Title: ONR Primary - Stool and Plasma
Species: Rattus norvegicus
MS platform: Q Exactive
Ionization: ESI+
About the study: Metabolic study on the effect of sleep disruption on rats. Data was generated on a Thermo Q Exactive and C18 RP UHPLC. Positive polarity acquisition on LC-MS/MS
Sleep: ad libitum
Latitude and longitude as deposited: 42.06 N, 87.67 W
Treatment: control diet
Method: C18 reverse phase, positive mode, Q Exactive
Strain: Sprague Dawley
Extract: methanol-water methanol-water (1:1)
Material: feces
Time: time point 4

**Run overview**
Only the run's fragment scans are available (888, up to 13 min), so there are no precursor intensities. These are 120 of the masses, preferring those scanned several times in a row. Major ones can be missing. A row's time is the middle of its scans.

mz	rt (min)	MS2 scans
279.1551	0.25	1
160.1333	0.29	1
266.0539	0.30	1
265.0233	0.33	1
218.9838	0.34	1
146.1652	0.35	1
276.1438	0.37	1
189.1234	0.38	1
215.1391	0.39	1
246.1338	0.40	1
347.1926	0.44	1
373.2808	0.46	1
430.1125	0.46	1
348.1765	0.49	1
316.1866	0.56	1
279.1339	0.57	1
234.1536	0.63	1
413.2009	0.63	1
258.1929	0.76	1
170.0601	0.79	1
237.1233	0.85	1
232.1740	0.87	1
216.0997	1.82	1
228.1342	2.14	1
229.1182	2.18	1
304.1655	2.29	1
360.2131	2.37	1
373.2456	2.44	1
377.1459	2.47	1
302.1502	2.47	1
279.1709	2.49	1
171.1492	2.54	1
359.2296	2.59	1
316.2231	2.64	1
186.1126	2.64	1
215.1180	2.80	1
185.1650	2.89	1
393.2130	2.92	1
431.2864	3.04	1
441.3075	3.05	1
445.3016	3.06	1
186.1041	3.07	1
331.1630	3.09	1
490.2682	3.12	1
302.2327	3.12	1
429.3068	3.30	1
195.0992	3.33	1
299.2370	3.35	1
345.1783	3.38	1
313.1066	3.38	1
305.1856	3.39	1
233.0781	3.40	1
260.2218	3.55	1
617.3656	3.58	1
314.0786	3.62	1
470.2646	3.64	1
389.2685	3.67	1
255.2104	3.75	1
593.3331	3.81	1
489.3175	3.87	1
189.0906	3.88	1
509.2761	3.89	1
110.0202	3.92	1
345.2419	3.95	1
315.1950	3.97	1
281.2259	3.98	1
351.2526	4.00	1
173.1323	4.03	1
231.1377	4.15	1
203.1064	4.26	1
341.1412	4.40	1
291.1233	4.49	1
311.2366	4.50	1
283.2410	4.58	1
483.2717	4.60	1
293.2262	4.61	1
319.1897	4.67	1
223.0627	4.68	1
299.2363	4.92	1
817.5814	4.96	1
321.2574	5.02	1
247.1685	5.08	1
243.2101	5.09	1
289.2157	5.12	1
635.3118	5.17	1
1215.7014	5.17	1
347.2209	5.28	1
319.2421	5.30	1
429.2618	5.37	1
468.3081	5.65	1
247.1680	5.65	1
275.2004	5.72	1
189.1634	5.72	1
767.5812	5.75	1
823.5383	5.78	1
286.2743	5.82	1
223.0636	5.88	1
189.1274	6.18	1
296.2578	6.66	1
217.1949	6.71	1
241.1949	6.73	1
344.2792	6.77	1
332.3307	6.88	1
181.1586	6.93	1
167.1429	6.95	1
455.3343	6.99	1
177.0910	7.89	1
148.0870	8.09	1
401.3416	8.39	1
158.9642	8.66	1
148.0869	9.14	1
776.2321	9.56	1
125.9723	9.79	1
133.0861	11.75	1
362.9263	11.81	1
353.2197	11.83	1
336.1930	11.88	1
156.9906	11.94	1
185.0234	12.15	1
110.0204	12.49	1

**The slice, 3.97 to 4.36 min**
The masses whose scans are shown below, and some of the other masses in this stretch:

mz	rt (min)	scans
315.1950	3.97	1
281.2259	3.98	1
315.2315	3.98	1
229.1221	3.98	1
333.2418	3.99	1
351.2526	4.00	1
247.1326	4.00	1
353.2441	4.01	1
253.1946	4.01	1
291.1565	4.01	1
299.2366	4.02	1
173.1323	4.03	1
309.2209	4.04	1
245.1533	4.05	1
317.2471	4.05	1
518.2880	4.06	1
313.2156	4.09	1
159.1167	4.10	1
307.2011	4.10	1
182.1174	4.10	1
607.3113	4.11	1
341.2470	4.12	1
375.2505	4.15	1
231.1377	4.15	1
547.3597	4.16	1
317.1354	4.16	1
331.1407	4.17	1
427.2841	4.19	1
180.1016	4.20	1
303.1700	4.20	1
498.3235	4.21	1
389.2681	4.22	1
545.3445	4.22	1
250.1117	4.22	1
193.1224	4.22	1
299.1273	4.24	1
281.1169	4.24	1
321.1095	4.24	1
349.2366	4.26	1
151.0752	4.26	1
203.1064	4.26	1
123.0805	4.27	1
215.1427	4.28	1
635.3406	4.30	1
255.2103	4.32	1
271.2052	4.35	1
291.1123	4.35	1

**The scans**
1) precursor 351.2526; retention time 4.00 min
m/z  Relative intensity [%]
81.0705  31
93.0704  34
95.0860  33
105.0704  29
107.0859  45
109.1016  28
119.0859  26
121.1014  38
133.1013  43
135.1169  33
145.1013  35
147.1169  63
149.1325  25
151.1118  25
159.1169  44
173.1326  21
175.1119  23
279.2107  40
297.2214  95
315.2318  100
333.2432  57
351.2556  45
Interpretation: Ion C21H35O4+, likely [M+H]+ of C21H34O4; structure open. Likely class: Steroids and steroid derivatives.
Chance of each structure for C21H34O4 [M+H]+: 3alpha,20alpha,21-Trihydroxy-5beta-pregnane-11-one, CC12CC(=O)C3C(CCC4CC(O)CCC43C)C1CCC2C(O)CO, p=30%; Pregnanetriolone, CC(O)C1(O)CCC2C3CCC4CC(O)CCC4(C)C3C(=O)CC21C, p=7%; something else, p=63%
Annotated peaks: 81.0705 = C6H9+; 93.0704 = C7H9+; 95.0860 = C7H11+; 105.0704 = C8H9+; 107.0859 = C8H11+; 109.1016 = C8H13+; 119.0859 = C9H11+; 121.1014 = C9H13+; 133.1013 = C10H13+; 135.1169 = C10H15+; 145.1013 = C11H13+; 147.1169 = C11H15+; 149.1325 = C11H17+; 151.1118 = C10H15O+; 159.1169 = C12H15+; 173.1326 = C13H17+; 175.1119 = C12H15O+; 279.2107 = C21H27+; 297.2214 = C21H29O+ loss of 3 H2O; 315.2318 = C21H31O2+ loss of 2 H2O; 333.2432 = C21H33O3+ loss of H2O; 351.2556 = precursor

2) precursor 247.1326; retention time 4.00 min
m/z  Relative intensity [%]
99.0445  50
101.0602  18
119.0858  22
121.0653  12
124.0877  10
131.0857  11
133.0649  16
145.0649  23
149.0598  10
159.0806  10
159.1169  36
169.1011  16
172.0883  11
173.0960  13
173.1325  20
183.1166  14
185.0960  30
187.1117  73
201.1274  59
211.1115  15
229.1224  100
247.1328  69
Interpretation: Ion formula C15H19O3+; adduct and structure open.
Annotated peaks: 99.0445 = C5H7O2+; 101.0602 = C5H9O2+; 119.0858 = C9H11+; 121.0653 = C8H9O+; 131.0857 = C10H11+; 133.0649 = C9H9O+; 145.0649 = C10H9O+; 149.0598 = C9H9O2+ loss of C6H10O; 159.0806 = C11H11O+ loss of C4H8O2; 159.1169 = C12H15+ loss of C3H4O3; 169.1011 = C13H13+ loss of C2H6O3; 172.0883 = C12H12O+•; 173.0960 = C12H13O+ loss of C3H6O2; 173.1325 = C13H17+ loss of C2H2O3; 183.1166 = C14H15+ loss of CH2O2 + H2O; 185.0960 = C13H13O+ loss of C2H6O2; 187.1117 = C13H15O+ loss of C2H4O2; 201.1274 = C14H17O+ loss of CH2O2; 211.1115 = C15H15O+ loss of 2 H2O; 229.1224 = C15H17O2+ loss of H2O; 247.1328 = precursor

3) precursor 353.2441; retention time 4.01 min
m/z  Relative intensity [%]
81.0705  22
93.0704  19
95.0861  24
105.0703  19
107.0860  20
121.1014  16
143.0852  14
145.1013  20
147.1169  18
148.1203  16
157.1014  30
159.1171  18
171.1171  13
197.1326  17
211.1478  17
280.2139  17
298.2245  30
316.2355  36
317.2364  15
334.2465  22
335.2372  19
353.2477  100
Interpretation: Formula candidates: C19H33N2O4+, score 0.82. If right, neutral C19H32N2O4, [M+H]+. If C19H33N2O4+: assigned product ions: 211.1478 C16H19+, 171.1171 C13H15+, 159.1171 C12H15+, 157.1014 C12H13+, 147.1169 C11H15+, 145.1013 C11H13+, 143.0852 C11H11+, 121.1014 C9H13+, 107.0860 C8H11+, 105.0703 C8H9+, 95.0861 C7H11+, 93.0704 C7H9+, 81.0705 C6H9+.

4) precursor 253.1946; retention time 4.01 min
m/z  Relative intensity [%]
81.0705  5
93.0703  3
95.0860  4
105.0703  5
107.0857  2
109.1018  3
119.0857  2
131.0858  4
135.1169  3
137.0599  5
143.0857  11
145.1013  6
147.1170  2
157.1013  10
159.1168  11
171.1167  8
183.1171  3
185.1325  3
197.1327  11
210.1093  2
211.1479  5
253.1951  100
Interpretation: Ion formula C19H25+; adduct and structure open.
Chance of each structure: Dehydroepiandrosterone, CC12CCC3C(CC=C4CC(O)CCC43C)C1CCC2=O as [M+H-2H2O]+, p=45%; Cc1ccc2c(c1)C(O)CC1C2CCC2(C)CCCC12 as [M+H-H2O]+, p=3%; something else, p=52%
Annotated peaks: 81.0705 = C6H9+; 93.0703 = C7H9+; 95.0860 = C7H11+; 105.0703 = C8H9+; 107.0857 = C8H11+; 109.1018 = C8H13+; 119.0857 = C9H11+; 131.0858 = C10H11+; 135.1169 = C10H15+; 143.0857 = C11H11+; 145.1013 = C11H13+; 147.1170 = C11H15+; 157.1013 = C12H13+ loss of C7H12; 159.1168 = C12H15+ loss of C7H10; 171.1167 = C13H15+ loss of C6H10; 183.1171 = C14H15+ loss of C5H10; 185.1325 = C14H17+ loss of C5H8; 197.1327 = C15H17+ loss of C4H8; 211.1479 = C16H19+ loss of C3H6; 253.1951 = precursor

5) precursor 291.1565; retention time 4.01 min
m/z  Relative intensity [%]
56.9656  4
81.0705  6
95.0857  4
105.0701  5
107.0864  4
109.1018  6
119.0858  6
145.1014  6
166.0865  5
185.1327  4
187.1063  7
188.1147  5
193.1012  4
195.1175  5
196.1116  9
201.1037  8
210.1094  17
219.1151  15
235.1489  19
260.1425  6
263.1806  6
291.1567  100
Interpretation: Tentative composition C15H24NaO4+. This scan alone may not settle the call.

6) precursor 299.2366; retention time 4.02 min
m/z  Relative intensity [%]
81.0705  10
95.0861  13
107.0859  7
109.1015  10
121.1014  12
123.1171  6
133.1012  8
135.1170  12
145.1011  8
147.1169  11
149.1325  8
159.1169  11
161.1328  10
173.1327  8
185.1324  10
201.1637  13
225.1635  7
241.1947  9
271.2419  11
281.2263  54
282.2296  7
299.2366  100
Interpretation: Ion formula C21H31O+; adduct and structure open. Likely class: Steroids and steroid derivatives.
Annotated peaks: 81.0705 = C6H9+; 95.0861 = C7H11+; 107.0859 = C8H11+; 109.1015 = C8H13+; 121.1014 = C9H13+; 123.1171 = C9H15+; 133.1012 = C10H13+; 135.1170 = C10H15+; 145.1011 = C11H13+; 147.1169 = C11H15+; 149.1325 = C11H17+; 159.1169 = C12H15+; 161.1328 = C12H17+; 173.1327 = C13H17+; 185.1324 = C14H17+; 201.1637 = C15H21+ loss of C6H10O; 225.1635 = C17H21+ loss of C4H10O; 241.1947 = C18H25+ loss of C3H6O; 271.2419 = C20H31+ loss of CO; 281.2263 = C21H29+ loss of H2O; 299.2366 = precursor

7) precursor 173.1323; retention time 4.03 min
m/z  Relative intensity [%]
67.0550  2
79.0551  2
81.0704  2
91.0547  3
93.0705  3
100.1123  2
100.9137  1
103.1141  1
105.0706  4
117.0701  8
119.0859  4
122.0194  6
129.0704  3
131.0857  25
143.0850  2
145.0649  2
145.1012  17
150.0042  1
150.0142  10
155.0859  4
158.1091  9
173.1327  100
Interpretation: Ion formula C13H17+; adduct and structure open.
Chance of each structure: 4,6,7-trimethyl-1,2,3,4-tetrahydronaphthalen-1-ol, Cc1cc2c(cc1C)C(O)CCC2C as [M+H-H2O]+, p=10%; 2,2,4,7-tetramethyl-1,3-dihydroinden-1-ol, Cc1ccc(C)c2c1CC(C)(C)C2O as [M+H-H2O]+, p=4%; 1,1,6-Trimethyl-1,2-dihydronaphthalene, Cc1ccc2c(c1)C=CCC2(C)C as [M+H]+, p=3%; something else, p=83%
Annotated peaks: 67.0550 = C5H7+; 79.0551 = C6H7+ loss of C7H10; 81.0704 = C6H9+ loss of C7H8; 91.0547 = C7H7+ loss of C6H10; 93.0705 = C7H9+ loss of C6H8; 105.0706 = C8H9+ loss of C5H8; 117.0701 = C9H9+ loss of C4H8; 119.0859 = C9H11+ loss of C4H6; 129.0704 = C10H9+ loss of C3H8; 131.0857 = C10H11+ loss of C3H6; 143.0850 = C11H11+ loss of C2H6; 145.1012 = C11H13+ loss of C2H4; 158.1091 = C12H14+•; 173.1327 = precursor

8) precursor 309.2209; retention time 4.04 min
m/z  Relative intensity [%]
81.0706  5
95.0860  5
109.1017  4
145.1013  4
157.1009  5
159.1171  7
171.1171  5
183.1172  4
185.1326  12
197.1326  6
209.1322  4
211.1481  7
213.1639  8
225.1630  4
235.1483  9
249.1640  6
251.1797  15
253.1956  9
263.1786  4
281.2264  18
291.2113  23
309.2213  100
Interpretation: Ion formula C22H29O+; adduct and structure open.
Annotated peaks: 81.0706 = C6H9+; 95.0860 = C7H11+; 109.1017 = C8H13+; 145.1013 = C11H13+; 157.1009 = C12H13+; 159.1171 = C12H15+; 171.1171 = C13H15+; 183.1172 = C14H15+; 185.1326 = C14H17+; 197.1326 = C15H17+; 209.1322 = C16H17+; 211.1481 = C16H19+ loss of C6H10O; 213.1639 = C16H21+ loss of C6H8O; 235.1483 = C18H19+ loss of C4H10O; 249.1640 = C19H21+ loss of C3H8O; 251.1797 = C19H23+ loss of C3H6O; 253.1956 = C19H25+ loss of C3H4O; 281.2264 = C21H29+ loss of CO; 291.2113 = C22H27+ loss of H2O; 309.2213 = precursor

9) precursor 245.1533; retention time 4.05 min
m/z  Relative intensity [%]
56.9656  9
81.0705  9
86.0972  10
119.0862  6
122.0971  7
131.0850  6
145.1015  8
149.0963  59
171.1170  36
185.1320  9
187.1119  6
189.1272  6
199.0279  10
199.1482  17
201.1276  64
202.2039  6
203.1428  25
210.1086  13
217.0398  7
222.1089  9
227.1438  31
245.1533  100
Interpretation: Level 4: C16H21O2+.
Annotated peaks: 81.0705 = C6H9+; 119.0862 = C9H11+; 131.0850 = C10H11+; 145.1015 = C11H13+; 149.0963 = C10H13O+ loss of C6H8O; 171.1170 = C13H15+ loss of C3H6O2; 185.1320 = C14H17+ loss of C2H4O2; 187.1119 = C13H15O+ loss of C3H6O; 189.1272 = C13H17O+ loss of C3H4O; 199.1482 = C15H19+ loss of CH2O2; 201.1276 = C14H17O+ loss of C2H4O; 203.1428 = C14H19O+ loss of C2H2O; 227.1438 = C16H19O+ loss of H2O; 245.1533 = precursor

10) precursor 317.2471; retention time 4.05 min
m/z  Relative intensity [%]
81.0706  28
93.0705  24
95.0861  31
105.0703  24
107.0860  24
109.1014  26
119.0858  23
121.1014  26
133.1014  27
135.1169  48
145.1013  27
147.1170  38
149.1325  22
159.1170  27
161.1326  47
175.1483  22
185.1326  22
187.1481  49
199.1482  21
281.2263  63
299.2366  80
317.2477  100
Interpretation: Ion C21H33O2+, likely [M+H]+ of C21H32O2; structure open. Likely class: Steroids and steroid derivatives.
Chance of each structure: CC(=O)C1=CCC2C3CCC4CC(O)CCC4(C)C3CCC12C as [M+H]+, p=23%; CC(=O)C1(O)CCC2C3CCC4CC(O)CCC4(C)C3CCC21C as [M+H-H2O]+, p=5%; 3alpha,12alpha-Dihydroxy-5beta-pregnan-20-one, CC(=O)C1CCC2C3CCC4CC(O)CCC4(C)C3CC(O)C12C as [M+H-H2O]+, p=3%; something else, p=69%
Annotated peaks: 81.0706 = C6H9+; 93.0705 = C7H9+; 95.0861 = C7H11+; 105.0703 = C8H9+; 107.0860 = C8H11+; 109.1014 = C8H13+; 119.0858 = C9H11+; 121.1014 = C9H13+; 133.1014 = C10H13+; 135.1169 = C10H15+; 145.1013 = C11H13+; 147.1170 = C11H15+; 149.1325 = C11H17+; 159.1170 = C12H15+; 161.1326 = C12H17+; 175.1483 = C13H19+; 185.1326 = C14H17+; 187.1481 = C14H19+; 199.1482 = C15H19+; 281.2263 = C21H29+ loss of 2 H2O; 299.2366 = C21H31O+ loss of H2O; 317.2477 = precursor

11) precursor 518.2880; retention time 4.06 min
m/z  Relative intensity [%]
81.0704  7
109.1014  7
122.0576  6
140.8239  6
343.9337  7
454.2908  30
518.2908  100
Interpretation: Tentative composition C27H45NNaO5S+. This scan alone may not settle the call.

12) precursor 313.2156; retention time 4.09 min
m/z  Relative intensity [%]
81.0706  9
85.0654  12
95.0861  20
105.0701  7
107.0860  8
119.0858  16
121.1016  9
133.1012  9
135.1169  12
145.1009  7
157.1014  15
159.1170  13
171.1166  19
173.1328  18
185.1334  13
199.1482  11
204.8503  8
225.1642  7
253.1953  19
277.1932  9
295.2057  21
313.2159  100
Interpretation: Ion formula C21H29O2+; adduct and structure open.
Annotated peaks: 81.0706 = C6H9+; 85.0654 = C5H9O+; 95.0861 = C7H11+; 105.0701 = C8H9+; 107.0860 = C8H11+; 119.0858 = C9H11+; 121.1016 = C9H13+; 133.1012 = C10H13+; 135.1169 = C10H15+; 145.1009 = C11H13+; 157.1014 = C12H13+; 159.1170 = C12H15+; 171.1166 = C13H15+; 173.1328 = C13H17+; 185.1334 = C14H17+; 199.1482 = C15H19+; 225.1642 = C17H21+ loss of C4H8O2; 253.1953 = C19H25+ loss of C2H4O2; 295.2057 = C21H27O+ loss of H2O; 313.2159 = precursor

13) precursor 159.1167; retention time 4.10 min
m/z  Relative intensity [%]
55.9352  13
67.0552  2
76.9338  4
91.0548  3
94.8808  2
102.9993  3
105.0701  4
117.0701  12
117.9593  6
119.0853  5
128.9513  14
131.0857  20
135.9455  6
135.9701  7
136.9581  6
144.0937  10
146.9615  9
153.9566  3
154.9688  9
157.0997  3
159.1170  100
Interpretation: Tentative composition C12H15+. This scan alone may not settle the call.

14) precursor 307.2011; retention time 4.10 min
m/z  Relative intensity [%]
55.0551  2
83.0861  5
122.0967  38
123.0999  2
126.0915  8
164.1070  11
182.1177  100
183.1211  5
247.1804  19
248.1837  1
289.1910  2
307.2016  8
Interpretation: Tentative composition C17H27N2O3+.
Annotated peaks: 83.0861 = C6H11+; 122.0967 = C8H12N+; 126.0915 = C7H12NO+; 164.1070 = C10H14NO+; 182.1177 = C10H16NO2+; 247.1804 = C15H23N2O+ loss of C2H4O2; 307.2016 = precursor

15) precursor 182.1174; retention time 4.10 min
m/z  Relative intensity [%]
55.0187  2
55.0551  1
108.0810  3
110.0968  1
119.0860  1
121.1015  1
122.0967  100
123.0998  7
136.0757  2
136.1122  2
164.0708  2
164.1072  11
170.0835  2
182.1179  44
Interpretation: Ion formula C10H16NO2+; adduct and structure open.
Annotated peaks: 122.0967 = C8H12N+ loss of C2H4O2; 164.1072 = C10H14NO+ loss of H2O; 182.1179 = precursor

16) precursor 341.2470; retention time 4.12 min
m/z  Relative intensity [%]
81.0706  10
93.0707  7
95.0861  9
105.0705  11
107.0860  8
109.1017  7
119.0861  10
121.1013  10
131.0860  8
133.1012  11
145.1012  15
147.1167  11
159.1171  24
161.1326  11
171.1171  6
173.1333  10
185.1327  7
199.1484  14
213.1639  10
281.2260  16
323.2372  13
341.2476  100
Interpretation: Ion C23H33O2+, likely [M+H-2H2O]+ of C23H36O4; structure open. Likely class: Steroids and steroid derivatives.
Chance of each structure for C23H36O4 [M+H-2H2O]+: CC(CC(=O)O)C1CCC2C3C=CC4CC(O)CCC4(C)C3CC(O)C12C, p=8%; CC(CC(=O)O)C1C=CC2C3C(O)CC4CC(O)CCC4(C)C3CCC12C (in silico), p=3%; something else, p=89%
Annotated peaks: 81.0706 = C6H9+; 93.0707 = C7H9+; 95.0861 = C7H11+; 105.0705 = C8H9+; 107.0860 = C8H11+; 109.1017 = C8H13+; 119.0861 = C9H11+; 121.1013 = C9H13+; 131.0860 = C10H11+; 133.1012 = C10H13+; 145.1012 = C11H13+; 147.1167 = C11H15+; 159.1171 = C12H15+; 161.1326 = C12H17+; 171.1171 = C13H15+; 173.1333 = C13H17+; 185.1327 = C14H17+; 199.1484 = C15H19+; 213.1639 = C16H21+; 281.2260 = C21H29+ loss of C2H4O2; 323.2372 = C23H31O+ loss of H2O; 341.2476 = precursor

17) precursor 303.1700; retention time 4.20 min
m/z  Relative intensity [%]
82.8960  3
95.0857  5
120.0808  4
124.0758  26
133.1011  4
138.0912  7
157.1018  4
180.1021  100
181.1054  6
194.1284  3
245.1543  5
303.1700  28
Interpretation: Tentative composition C17H23N2O3+.
Annotated peaks: 95.0857 = C7H11+; 124.0758 = C7H10NO+; 138.0912 = C8H12NO+; 180.1021 = C10H14NO2+; 245.1543 = C16H21O2+ loss of CH2N2O; 303.1700 = precursor

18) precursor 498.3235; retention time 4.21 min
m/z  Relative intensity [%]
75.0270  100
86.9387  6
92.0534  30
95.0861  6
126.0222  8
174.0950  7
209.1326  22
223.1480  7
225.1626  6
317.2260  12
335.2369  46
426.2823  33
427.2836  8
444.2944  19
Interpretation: Ion C27H48NO5S+, likely [M+H]+ of C27H47NO5S; structure open. Likely class: Steroids and steroid derivatives.
Chance of each structure for C27H47NO5S [M+H]+: CSCCNC(=O)CCC(C)C1CCC2C3C(O)C(O)C4CC(O)CCC4(C)C3CC(O)C12C (in silico), p=14%; CSCCNC(=O)CCC(C)C1CCC2C3C(O)CC4(O)CC(O)CCC4(C)C3CC(O)C12C (in silico), p=3%; something else, p=83%
Annotated peaks: 75.0270 = C3H7S+; 92.0534 = C3H10NS+; 95.0861 = C7H11+; 126.0222 = C2H8NO3S+; 174.0950 = C8H16NOS+; 209.1326 = C16H17+; 223.1480 = C17H19+; 317.2260 = C24H29+; 335.2369 = C24H31O+; 426.2823 = C27H40NOS+; 444.2944 = C27H42NO2S+ loss of 3 H2O

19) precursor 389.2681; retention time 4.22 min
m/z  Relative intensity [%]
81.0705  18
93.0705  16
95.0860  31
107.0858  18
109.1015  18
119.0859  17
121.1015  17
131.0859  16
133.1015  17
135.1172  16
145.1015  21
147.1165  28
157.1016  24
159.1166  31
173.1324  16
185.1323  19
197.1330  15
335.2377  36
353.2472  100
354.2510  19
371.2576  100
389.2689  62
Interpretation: Ion formula C24H37O4+; adduct and structure open. Likely class: Steroids and steroid derivatives.
Annotated peaks: 81.0705 = C6H9+; 93.0705 = C7H9+; 95.0860 = C7H11+; 107.0858 = C8H11+; 109.1015 = C8H13+; 119.0859 = C9H11+; 121.1015 = C9H13+; 131.0859 = C10H11+; 133.1015 = C10H13+; 135.1172 = C10H15+; 145.1015 = C11H13+; 147.1165 = C11H15+; 157.1016 = C12H13+; 159.1166 = C12H15+; 173.1324 = C13H17+; 185.1323 = C14H17+; 197.1330 = C15H17+; 335.2377 = C24H31O+ loss of 3 H2O; 353.2472 = C24H33O2+ loss of 2 H2O; 371.2576 = C24H35O3+ loss of H2O; 389.2689 = precursor

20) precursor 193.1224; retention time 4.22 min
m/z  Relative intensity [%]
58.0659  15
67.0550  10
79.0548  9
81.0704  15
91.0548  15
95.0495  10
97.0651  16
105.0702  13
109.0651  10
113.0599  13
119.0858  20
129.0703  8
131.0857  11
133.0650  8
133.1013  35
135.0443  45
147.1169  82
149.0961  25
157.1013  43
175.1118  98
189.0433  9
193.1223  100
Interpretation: Ion formula C12H17O2+; adduct and structure open.
Annotated peaks: 67.0550 = C5H7+; 79.0548 = C6H7+; 81.0704 = C6H9+; 91.0548 = C7H7+; 95.0495 = C6H7O+ loss of C6H10O; 97.0651 = C6H9O+ loss of C6H8O; 105.0702 = C8H9+ loss of C4H8O2; 109.0651 = C7H9O+ loss of C5H8O; 113.0599 = C6H9O2+ loss of C6H8; 119.0858 = C9H11+ loss of C3H6O2; 129.0703 = C10H9+; 131.0857 = C10H11+ loss of C2H6O2; 133.0650 = C9H9O+ loss of C3H8O; 133.1013 = C10H13+ loss of C2H4O2; 135.0443 = C8H7O2+ loss of C4H10; 147.1169 = C11H15+ loss of CH2O2; 149.0961 = C10H13O+ loss of C2H4O; 157.1013 = C12H13+ loss of 2 H2O; 175.1118 = C12H15O+ loss of H2O; 193.1223 = precursor

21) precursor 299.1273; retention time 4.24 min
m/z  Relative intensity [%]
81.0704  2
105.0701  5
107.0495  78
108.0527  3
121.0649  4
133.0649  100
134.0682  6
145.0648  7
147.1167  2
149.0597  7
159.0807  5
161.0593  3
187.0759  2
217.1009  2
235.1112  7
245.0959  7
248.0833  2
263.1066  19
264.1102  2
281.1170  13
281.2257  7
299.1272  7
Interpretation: Putatively Enterolactone (C18H18O4, [M+H]+): O=C1OCC(Cc2cccc(O)c2)C1Cc1cccc(O)c1. Belongs to Lignans, neolignans and related compounds / Furanoid lignans.
Annotated peaks: 105.0701 = C8H9+; 107.0495 = C7H7O+ (piece *Cc1cccc(O)c1); 121.0649 = C8H9O+; 133.0649 = C9H9O+; 145.0648 = C10H9O+; 149.0597 = C9H9O2+; 159.0807 = C11H11O+; 161.0593 = C10H9O2+; 187.0759 = C12H11O2+; 217.1009 = C17H13+; 235.1112 = C17H15O+ loss of CH2O2 + H2O; 245.0959 = C18H13O+ loss of 3 H2O; 263.1066 = C18H15O2+ loss of 2 H2O; 281.1170 = C18H17O3+ loss of H2O; 299.1272 = precursor

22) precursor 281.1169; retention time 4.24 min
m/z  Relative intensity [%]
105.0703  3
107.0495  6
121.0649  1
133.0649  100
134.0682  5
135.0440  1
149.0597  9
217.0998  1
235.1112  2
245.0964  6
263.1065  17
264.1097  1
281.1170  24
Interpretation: Comes out with scan 21, and together they fit one molecule, C18H18O4, as [M+H]+ there and [M+H-H2O]+ here. So this ion is probably C18H17O3+.
Annotated peaks: 107.0495 = C7H7O+; 133.0649 = C9H9O+; 149.0597 = C9H9O2+; 245.0964 = C18H13O+ loss of 2 H2O; 263.1065 = C18H15O2+ loss of H2O; 281.1170 = precursor

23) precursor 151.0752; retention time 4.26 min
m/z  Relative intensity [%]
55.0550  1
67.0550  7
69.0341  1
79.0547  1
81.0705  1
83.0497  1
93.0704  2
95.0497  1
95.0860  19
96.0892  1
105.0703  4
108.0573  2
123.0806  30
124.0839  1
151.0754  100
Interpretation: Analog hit: 4-Methylcatechol | Cc1ccc(O)c(O)c1 | [M+H]+ | delta +26.0157 | +C2H2. So [M+H]+ of C9H10O2. Probably C2H2 more (two carbons and a double bond); the site is not known. The link is tentative.
Annotated peaks: 55.0550 = C4H7+ loss of C5H4O2; 67.0550 = C5H7+ loss of C4H4O2; 69.0341 = C4H5O+ loss of C5H6O; 79.0547 = C6H7+ loss of C3H4O2; 81.0705 = C6H9+ loss of C3H2O2; 83.0497 = C5H7O+ loss of C4H4O; 93.0704 = C7H9+ loss of C2H2O2; 95.0497 = C6H7O+ loss of C3H4O; 95.0860 = C7H11+ loss of C2O2; 105.0703 = C8H9+ loss of CH2O2; 123.0806 = C8H11O+ loss of CO; 151.0754 = precursor

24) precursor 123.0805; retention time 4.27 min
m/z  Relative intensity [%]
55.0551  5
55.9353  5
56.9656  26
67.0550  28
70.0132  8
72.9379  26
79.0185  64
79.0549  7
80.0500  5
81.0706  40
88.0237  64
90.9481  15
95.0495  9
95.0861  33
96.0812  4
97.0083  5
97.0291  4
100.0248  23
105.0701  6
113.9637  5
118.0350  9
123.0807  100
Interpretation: Ion C8H11O+, likely [M+H]+ of C8H10O; structure open.
Annotated peaks: 55.0551 = C4H7+ loss of C4H4O; 67.0550 = C5H7+ loss of C3H4O; 79.0185 = C5H3O+ loss of C3H8; 79.0549 = C6H7+ loss of C2H4O; 81.0706 = C6H9+ loss of C2H2O; 95.0495 = C6H7O+ loss of C2H4; 95.0861 = C7H11+ loss of CO; 105.0701 = C8H9+ loss of H2O; 123.0807 = precursor

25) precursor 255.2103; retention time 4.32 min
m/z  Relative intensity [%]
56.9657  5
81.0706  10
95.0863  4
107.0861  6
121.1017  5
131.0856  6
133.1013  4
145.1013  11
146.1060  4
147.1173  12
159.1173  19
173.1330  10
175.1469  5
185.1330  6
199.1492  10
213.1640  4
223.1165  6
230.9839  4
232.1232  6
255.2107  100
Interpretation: Ion formula C19H27+; adduct and structure open. Likely class: Steroids and steroid derivatives.
Annotated peaks: 81.0706 = C6H9+; 95.0863 = C7H11+; 107.0861 = C8H11+; 121.1017 = C9H13+; 131.0856 = C10H11+; 133.1013 = C10H13+; 145.1013 = C11H13+; 147.1173 = C11H15+; 159.1173 = C12H15+ loss of C7H12; 173.1330 = C13H17+ loss of C6H10; 185.1330 = C14H17+ loss of C5H10; 199.1492 = C15H19+ loss of C4H8; 213.1640 = C16H21+ loss of C3H6; 255.2107 = precursor

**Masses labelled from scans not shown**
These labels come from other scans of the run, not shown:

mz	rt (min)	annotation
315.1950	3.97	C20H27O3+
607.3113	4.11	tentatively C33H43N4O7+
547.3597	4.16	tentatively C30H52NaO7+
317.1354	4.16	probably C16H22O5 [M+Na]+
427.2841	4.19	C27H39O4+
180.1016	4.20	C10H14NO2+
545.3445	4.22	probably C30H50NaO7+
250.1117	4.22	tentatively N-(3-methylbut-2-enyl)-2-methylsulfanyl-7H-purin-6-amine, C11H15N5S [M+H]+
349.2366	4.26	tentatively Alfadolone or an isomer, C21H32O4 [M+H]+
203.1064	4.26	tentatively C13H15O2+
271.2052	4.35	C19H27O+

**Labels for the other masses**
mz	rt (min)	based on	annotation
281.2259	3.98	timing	probably [M+H-2H2O]+ of the molecule that gives 317.2471 (C21H32O2)
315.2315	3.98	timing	probably [M+H-2H2O]+ of the molecule that gives 351.2526 (C21H34O4)
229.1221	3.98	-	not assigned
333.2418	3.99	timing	probably [M+H-H2O]+ of the molecule that gives 351.2526 (C21H34O4)
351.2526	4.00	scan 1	probably C21H34O4 [M+H]+
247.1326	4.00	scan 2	C15H19O3+
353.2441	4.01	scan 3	not assigned
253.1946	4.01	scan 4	C19H25+
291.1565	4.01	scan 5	tentatively C15H24NaO4+
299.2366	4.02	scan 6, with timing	probably [M+H-H2O]+ of the molecule that gives 317.2471 (C21H32O2)
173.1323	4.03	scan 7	C13H17+
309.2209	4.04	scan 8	C22H29O+
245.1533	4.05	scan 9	C16H21O2+
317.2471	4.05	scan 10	probably C21H32O2 [M+H]+
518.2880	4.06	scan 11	tentatively C27H45NNaO5S+
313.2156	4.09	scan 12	C21H29O2+
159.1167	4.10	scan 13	tentatively C12H15+
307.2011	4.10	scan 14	tentatively C17H27N2O3+
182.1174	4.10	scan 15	C10H16NO2+
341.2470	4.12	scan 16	probably C23H36O4 [M+H-2H2O]+
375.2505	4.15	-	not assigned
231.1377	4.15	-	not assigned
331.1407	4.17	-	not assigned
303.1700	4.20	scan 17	tentatively C17H23N2O3+
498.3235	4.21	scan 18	probably C27H47NO5S [M+H]+
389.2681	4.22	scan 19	C24H37O4+
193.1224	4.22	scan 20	C12H17O2+
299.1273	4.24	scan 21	putatively Enterolactone, C18H18O4 [M+H]+
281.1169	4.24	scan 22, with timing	probably [M+H-H2O]+ of the molecule that gives 299.1273 (putatively Enterolactone)
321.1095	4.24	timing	probably [M+Na]+ of the molecule that gives 299.1273 (putatively Enterolactone)
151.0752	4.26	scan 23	probably C9H10O2 [M+H]+
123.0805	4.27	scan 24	probably C8H10O [M+H]+
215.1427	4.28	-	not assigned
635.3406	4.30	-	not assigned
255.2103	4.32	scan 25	C19H27+
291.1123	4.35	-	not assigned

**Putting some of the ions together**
- At 4.00 min, 3 masses probably come from one molecule, C21H34O4: 351.2526 [M+H]+, 333.2418 [M+H-H2O]+ and 315.2315 [M+H-2H2O]+.
- At 4.05 min, 3 masses probably come from one molecule, C21H32O2: 317.2471 [M+H]+, 299.2366 [M+H-H2O]+ and 281.2259 [M+H-2H2O]+.
- At 4.24 min, 3 masses probably come from one molecule, putatively Enterolactone (C18H18O4): 299.1273 [M+H]+, 321.1095 [M+Na]+ and 281.1169 [M+H-H2O]+.